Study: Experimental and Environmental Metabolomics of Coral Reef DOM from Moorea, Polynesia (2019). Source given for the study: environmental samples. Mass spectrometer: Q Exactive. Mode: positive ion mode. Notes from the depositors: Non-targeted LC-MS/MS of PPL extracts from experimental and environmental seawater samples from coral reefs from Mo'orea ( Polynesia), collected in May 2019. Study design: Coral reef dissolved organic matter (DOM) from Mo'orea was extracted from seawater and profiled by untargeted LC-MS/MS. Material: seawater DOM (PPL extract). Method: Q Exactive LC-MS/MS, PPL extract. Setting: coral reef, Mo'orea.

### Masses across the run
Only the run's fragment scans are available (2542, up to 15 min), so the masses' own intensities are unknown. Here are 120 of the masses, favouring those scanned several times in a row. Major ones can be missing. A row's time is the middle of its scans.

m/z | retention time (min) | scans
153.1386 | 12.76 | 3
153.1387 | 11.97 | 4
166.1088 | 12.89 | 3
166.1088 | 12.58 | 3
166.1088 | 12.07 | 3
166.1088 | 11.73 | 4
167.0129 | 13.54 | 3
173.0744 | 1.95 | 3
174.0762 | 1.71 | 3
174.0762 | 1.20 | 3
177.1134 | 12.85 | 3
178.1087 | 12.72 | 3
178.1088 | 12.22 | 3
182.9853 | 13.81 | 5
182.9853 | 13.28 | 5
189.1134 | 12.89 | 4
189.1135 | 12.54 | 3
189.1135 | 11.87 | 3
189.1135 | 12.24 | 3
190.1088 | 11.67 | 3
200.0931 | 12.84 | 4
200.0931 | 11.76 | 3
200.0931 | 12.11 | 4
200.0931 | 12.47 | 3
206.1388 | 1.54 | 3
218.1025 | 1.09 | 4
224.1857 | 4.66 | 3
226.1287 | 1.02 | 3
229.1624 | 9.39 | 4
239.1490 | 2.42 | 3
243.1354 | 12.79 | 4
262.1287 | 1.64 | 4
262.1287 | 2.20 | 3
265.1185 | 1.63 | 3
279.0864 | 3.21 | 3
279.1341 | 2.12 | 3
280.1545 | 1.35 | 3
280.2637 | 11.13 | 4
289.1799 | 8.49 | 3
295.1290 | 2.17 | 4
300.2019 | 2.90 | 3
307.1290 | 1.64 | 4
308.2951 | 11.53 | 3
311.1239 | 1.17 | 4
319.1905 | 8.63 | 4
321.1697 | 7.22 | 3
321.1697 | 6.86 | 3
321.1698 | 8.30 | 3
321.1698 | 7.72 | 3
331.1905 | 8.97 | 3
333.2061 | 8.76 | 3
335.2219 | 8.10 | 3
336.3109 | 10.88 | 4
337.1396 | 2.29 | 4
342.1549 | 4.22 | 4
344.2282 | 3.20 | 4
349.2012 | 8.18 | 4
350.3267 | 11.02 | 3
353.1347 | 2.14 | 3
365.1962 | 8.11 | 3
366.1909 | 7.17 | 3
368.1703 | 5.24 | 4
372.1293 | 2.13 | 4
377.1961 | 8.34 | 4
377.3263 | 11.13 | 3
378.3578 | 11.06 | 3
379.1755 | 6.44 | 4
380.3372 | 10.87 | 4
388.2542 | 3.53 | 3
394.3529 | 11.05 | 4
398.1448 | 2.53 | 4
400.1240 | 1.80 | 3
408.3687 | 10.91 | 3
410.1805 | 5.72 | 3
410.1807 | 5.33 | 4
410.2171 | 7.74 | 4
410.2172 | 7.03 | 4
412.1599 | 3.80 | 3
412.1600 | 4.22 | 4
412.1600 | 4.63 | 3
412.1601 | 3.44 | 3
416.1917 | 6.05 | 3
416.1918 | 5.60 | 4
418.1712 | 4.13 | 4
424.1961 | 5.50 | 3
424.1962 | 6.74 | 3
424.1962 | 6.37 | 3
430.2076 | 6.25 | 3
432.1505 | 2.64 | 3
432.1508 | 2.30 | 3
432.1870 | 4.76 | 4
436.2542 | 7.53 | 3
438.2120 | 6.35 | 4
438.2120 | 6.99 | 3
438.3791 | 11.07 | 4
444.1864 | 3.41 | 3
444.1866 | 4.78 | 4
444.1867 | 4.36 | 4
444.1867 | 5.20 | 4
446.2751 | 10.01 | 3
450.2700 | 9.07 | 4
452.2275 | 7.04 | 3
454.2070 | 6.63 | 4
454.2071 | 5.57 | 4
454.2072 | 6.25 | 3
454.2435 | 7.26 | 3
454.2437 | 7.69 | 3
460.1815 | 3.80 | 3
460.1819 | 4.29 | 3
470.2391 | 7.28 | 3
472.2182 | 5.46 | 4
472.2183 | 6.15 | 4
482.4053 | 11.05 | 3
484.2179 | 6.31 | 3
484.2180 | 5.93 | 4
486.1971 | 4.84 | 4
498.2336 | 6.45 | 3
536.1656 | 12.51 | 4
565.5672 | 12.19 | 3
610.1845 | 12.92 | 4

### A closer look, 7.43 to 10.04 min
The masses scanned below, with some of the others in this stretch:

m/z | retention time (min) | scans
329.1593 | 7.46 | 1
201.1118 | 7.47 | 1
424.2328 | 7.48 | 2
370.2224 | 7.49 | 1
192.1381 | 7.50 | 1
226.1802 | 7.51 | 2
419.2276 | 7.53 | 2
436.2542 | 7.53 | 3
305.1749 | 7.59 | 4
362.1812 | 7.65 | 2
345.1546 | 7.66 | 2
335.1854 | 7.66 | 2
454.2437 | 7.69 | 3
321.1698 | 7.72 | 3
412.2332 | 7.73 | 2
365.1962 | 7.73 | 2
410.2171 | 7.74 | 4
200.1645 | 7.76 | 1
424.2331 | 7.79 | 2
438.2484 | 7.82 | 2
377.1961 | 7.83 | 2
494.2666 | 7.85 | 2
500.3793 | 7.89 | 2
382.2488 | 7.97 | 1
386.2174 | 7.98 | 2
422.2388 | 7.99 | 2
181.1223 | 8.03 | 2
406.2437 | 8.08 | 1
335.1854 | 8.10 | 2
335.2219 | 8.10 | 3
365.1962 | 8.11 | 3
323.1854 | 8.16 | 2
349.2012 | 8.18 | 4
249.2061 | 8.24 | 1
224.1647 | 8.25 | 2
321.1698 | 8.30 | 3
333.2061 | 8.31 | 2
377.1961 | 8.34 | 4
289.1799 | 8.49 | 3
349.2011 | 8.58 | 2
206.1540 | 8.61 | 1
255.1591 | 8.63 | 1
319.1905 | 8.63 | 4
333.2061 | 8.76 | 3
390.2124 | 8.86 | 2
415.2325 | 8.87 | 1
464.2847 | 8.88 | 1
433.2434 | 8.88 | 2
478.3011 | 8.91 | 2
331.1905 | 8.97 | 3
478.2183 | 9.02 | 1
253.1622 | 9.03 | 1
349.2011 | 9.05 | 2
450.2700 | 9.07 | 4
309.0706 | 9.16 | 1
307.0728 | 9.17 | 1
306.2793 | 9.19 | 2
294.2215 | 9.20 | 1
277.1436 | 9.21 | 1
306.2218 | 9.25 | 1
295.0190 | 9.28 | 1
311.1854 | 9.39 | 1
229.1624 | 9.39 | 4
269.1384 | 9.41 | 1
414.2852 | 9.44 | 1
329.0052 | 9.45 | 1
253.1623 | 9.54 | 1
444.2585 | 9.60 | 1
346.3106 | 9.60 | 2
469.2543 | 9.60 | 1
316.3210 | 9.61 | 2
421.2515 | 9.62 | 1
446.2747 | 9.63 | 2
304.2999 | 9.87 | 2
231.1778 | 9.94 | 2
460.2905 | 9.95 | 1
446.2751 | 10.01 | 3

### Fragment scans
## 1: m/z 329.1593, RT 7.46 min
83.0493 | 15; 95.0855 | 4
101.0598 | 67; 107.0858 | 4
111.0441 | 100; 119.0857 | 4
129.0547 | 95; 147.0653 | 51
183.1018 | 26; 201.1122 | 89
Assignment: Peaks explained: 201.1122 C10H17O4+, 129.0547 C6H9O3+, 111.0441 C6H7O2+, 101.0598 C5H9O2+. Ion formula C16H25O7+; adduct and structure open. Estimated probability 0.99.
Candidates for C16H26O8 [M+H-H2O]+, with the chance of each: 6-[4-(5-carboxypentanoyloxy)butoxy]-6-oxohexanoic acid, O=C(O)CCCCC(=O)OCCCCOC(=O)CCCCC(=O)O, p=0.16; 6-[3-(5-carboxypentanoyloxy)butoxy]-6-oxohexanoic acid, CC(CCOC(=O)CCCCC(=O)O)OC(=O)CCCCC(=O)O, p=0.12; CC(COC(=O)CCCCC(=O)O)COC(=O)CCCCC(=O)O, p=0.12; something else, p=0.60

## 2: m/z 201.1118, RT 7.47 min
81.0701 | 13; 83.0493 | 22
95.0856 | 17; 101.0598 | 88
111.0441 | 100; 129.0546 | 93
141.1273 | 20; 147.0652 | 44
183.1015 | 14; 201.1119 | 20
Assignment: Fragments: 147.0652 C6H11O4+, 129.0546 C6H9O3+, 111.0441 C6H7O2+, 101.0598 C5H9O2+. Ion formula C10H17O4+; adduct and structure open. May be an in-source fragment. Estimated probability 1.00.

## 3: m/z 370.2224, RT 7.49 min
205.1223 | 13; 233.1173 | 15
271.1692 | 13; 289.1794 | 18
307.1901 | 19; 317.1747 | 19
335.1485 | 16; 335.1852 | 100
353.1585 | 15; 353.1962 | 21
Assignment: Ion C19H32NO6+, likely [M+NH4]+ of C19H28O6; structure open. Estimated probability 0.97.

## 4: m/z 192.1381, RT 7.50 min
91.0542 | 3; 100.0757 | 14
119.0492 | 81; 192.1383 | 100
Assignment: [M+H]+ of C12H17NO: DEET, CCN(CC)C(=O)c1cccc(C)c1, or an isomer much like it. Estimated probability 0.94.
Candidates for C12H17NO [M+H]+, with the chance of each: DEET, CCN(CC)C(=O)c1cccc(C)c1, p=0.47; something else, p=0.53

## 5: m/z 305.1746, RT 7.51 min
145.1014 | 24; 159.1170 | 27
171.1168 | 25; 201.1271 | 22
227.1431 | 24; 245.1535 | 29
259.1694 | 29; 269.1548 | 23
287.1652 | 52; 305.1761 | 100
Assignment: Assigned product ions: 287.1652 C18H23O3+, 259.1694 C17H23O2+, 245.1535 C16H21O2+, 171.1168 C13H15+, 159.1170 C12H15+, 145.1014 C11H13+. Ion formula C18H25O4+; adduct and structure open. Estimated probability 1.00.

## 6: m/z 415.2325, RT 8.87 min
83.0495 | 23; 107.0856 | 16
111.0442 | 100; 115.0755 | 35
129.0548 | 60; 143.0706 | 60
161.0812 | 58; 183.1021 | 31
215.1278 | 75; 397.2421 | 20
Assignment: Fragments: 215.1278 C11H19O4+, 111.0442 C6H7O2+. Tentative composition C21H35O8+. Estimated probability 0.67.

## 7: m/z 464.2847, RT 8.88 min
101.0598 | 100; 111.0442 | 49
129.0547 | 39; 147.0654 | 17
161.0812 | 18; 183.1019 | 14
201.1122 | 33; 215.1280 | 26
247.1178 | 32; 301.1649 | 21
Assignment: Tentative composition C22H42NO9+. A better scan would help confirm this. Estimated probability 0.64.

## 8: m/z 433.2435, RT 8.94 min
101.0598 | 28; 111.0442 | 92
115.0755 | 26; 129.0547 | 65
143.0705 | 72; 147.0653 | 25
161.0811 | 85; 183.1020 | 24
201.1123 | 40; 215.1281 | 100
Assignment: Assigned ions: 215.1281 C11H19O4+, 111.0442 C6H7O2+. Ion C21H37O9+, likely [M+H]+ of C21H36O9; structure open. Estimated probability 0.74.

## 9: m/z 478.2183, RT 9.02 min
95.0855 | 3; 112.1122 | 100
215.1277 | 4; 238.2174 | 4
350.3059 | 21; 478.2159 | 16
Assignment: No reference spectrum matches. Tentative formulas, best first: C23H32N3O8+ 0.34. By mass alone: 112.1122 C7H14N+.

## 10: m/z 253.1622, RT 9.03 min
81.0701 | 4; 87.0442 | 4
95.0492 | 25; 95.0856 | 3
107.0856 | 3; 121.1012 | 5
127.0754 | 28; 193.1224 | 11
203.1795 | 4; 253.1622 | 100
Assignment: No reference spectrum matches. No formula scored well. By mass alone: 121.1012 C9H13+, 107.0856 C8H11+, 95.0856 C7H11+, 95.0492 C6H7O+, 81.0701 C6H9+.

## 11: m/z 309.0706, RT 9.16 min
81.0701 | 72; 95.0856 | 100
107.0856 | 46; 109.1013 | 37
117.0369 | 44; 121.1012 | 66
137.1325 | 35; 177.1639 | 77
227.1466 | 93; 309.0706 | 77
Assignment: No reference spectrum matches. No formula scored well. By mass alone: 107.0856 C8H11+, 95.0856 C7H11+, 81.0701 C6H9+.

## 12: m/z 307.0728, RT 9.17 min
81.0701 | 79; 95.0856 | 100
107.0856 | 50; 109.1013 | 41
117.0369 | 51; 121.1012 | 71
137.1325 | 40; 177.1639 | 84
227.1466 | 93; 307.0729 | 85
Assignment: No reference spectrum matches. No formula scored well. By mass alone: 121.1012 C9H13+, 109.1013 C8H13+, 107.0856 C8H11+, 95.0856 C7H11+, 81.0701 C6H9+.

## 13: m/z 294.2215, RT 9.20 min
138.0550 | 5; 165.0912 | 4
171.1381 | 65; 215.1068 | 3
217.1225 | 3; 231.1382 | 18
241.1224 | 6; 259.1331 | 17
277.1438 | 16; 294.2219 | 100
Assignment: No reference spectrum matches. No formula scored well.

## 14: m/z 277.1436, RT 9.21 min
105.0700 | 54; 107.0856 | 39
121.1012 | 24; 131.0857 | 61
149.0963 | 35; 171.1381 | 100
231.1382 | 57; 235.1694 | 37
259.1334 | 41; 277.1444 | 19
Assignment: Ion formula C16H21O4+; adduct and structure open. Estimated probability 1.00.

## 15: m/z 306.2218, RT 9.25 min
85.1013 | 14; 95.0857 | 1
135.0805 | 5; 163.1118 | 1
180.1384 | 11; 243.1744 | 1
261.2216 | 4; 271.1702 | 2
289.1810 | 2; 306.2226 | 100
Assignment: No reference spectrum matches. No formula scored well. By mass alone: 95.0857 C7H11+, 85.1013 C6H13+.

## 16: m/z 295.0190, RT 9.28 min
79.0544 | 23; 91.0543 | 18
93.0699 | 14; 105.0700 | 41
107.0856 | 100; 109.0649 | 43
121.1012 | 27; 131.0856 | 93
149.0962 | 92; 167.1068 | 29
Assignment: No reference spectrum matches. No formula scored well. By mass alone: 93.0699 C7H9+, 91.0543 C7H7+, 79.0544 C6H7+.

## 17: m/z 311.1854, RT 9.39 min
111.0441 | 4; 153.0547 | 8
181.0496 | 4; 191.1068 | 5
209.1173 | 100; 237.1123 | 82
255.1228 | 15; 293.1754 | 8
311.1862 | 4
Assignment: Assigned product ions: 255.1228 C13H19O5+, 237.1123 C13H17O4+, 209.1173 C12H17O3+, 153.0547 C8H9O3+. Ion C17H27O5+, likely [M+H]+ of C17H26O5; structure open. Estimated probability 0.88.

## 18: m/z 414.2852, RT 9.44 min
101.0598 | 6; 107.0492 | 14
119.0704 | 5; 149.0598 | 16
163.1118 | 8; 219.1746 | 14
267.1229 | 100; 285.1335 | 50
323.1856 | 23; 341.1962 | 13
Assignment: Ion formula C22H40NO6+; adduct and structure open. Some main peaks are unassigned, so the spectrum may be mixed.

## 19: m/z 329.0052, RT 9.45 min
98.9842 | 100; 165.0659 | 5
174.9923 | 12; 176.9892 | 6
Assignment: Tentative composition C9H19Cl3O4P+. The selected precursor is its M+2 isotope peak. Estimated probability 0.70.

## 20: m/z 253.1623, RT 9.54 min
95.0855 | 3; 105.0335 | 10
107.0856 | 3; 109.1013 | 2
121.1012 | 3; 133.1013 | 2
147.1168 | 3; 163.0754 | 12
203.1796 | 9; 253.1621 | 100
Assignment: Tentative composition C15H25OS+. A better scan would help confirm this. Estimated probability 0.78.

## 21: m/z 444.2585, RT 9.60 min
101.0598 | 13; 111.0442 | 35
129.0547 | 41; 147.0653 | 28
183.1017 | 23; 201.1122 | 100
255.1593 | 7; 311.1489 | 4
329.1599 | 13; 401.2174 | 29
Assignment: Tentative composition C20H39NNaO8+. This ion alone may not settle the call. Estimated probability 0.78.

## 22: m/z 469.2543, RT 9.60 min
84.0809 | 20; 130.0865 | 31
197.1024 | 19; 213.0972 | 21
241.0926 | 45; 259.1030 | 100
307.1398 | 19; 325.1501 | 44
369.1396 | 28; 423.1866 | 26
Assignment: Tentative composition C23H37N2O8+. This ion alone may not settle the call.

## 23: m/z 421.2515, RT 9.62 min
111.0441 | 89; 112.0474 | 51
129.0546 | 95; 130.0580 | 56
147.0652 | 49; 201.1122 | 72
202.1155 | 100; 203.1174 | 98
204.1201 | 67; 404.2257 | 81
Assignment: Likely magnesium adduct ion: MgC18H39NO8+. Estimated probability 0.69.

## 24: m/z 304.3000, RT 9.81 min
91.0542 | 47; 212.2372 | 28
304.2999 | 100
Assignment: [M]+ of C21H38N: Benzododecinium, CCCCCCCCCCCC[N+](C)(C)Cc1ccccc1, or an isomer much like it. Estimated probability 0.97.

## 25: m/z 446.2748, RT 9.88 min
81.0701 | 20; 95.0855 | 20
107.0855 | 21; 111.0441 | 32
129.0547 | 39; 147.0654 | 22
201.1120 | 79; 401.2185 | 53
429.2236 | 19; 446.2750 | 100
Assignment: Ion C22H40NO8+, likely [M+NH4]+ of C22H36O8; structure open. Estimated probability 0.89.

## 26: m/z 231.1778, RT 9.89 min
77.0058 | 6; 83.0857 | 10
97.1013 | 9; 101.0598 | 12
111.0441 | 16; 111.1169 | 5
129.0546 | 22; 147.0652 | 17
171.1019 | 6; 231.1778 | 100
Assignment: Ion formula C13H27OS+; adduct and structure open. A better scan would help confirm this.

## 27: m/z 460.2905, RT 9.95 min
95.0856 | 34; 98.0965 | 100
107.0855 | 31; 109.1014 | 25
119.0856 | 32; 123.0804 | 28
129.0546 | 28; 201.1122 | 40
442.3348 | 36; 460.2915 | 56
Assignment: Tentative composition C23H42NO8+. A better scan would help confirm this. Estimated probability 0.87.

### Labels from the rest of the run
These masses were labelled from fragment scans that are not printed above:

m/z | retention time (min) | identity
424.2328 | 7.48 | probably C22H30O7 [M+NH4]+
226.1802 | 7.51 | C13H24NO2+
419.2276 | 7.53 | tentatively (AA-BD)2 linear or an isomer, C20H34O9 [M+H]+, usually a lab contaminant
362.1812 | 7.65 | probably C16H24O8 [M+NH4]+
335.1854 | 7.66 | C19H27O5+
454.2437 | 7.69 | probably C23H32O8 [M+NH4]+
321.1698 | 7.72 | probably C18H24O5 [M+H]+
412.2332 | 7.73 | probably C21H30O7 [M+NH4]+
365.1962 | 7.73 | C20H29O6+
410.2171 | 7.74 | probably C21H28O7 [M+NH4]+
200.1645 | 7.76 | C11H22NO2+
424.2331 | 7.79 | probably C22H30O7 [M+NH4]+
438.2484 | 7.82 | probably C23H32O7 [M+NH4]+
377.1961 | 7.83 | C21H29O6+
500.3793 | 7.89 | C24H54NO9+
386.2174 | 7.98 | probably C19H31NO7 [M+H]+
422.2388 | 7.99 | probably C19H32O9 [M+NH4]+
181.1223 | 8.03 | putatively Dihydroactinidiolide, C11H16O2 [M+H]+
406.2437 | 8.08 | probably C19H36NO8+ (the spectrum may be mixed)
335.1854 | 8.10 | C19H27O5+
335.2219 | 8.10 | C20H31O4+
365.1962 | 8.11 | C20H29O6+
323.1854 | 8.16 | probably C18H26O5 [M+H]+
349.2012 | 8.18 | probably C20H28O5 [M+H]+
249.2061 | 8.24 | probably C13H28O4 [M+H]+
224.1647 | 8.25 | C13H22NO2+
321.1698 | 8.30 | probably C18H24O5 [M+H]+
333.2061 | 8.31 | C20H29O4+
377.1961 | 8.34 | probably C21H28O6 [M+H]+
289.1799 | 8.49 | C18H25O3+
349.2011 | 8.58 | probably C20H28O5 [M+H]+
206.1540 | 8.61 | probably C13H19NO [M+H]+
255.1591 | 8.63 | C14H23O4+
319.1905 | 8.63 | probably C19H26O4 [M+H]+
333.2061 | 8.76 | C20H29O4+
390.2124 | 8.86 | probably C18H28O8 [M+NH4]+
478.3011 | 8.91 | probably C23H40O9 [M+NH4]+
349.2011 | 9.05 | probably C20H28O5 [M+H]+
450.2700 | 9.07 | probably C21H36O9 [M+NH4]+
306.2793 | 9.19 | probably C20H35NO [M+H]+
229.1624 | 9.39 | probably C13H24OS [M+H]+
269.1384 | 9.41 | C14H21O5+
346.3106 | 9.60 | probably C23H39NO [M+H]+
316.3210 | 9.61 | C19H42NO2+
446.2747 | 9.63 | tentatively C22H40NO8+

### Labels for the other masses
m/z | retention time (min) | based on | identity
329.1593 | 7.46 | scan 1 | C16H25O7+
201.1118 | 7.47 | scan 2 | C10H17O4+
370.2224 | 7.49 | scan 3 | probably C19H28O6 [M+NH4]+
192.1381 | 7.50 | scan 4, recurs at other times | DEET or an isomer, C12H17NO [M+H]+ (perhaps background, or a peak's tail)
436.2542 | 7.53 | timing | probably [M+NH4]+ of the molecule that gives 419.2276 (tentatively (AA-BD)2 linear or an isomer), usually a lab contaminant
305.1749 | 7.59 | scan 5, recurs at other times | C18H25O4+ (perhaps background, or a peak's tail)
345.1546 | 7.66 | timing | probably [M+H]+ of the molecule that gives 362.1812 (C16H24O8)
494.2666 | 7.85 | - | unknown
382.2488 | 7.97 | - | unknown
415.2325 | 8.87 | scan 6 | tentatively C21H35O8+
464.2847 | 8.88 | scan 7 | tentatively C22H42NO9+
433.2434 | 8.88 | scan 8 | probably C21H36O9 [M+H]+
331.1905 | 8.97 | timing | probably [M+H-H2O]+ of the molecule that gives 349.2011 (C20H28O5)
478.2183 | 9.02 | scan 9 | unknown
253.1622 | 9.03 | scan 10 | unknown
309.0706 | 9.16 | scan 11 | unknown
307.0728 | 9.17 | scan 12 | unknown
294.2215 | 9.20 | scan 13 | unknown
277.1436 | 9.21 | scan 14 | C16H21O4+
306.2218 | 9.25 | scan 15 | unknown
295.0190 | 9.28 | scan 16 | unknown
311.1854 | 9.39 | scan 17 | probably C17H26O5 [M+H]+
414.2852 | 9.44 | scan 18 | probably C22H40NO6+ (the spectrum may be mixed)
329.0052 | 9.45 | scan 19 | perhaps an isotope peak of C9H19Cl3O4P+
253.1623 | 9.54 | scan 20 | tentatively C15H25OS+
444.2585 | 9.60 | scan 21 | tentatively C20H39NNaO8+
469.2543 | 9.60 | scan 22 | tentatively C23H37N2O8+
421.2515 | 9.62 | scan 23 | probably a magnesium adduct ion
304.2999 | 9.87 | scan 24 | Benzododecinium or an isomer, C21H38N [M]+, usually a lab contaminant
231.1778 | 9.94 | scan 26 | probably C13H27OS+
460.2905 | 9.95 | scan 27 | tentatively C23H42NO8+
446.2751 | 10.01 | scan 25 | probably C22H36O8 [M+NH4]+

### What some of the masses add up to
- At 7.53 min, 2 masses probably come from one molecule, tentatively (AA-BD)2 linear or an isomer (C20H34O9), usually a lab contaminant: 419.2276 [M+H]+ and 436.2542 [M+NH4]+.
- At 7.65 min, 2 masses probably come from one molecule, C16H24O8: 362.1812 [M+NH4]+ and 345.1546 [M+H]+.
- At 9.05 min, 2 masses probably come from one molecule, C20H28O5: 349.2011 [M+H]+ and 331.1905 [M+H-H2O]+.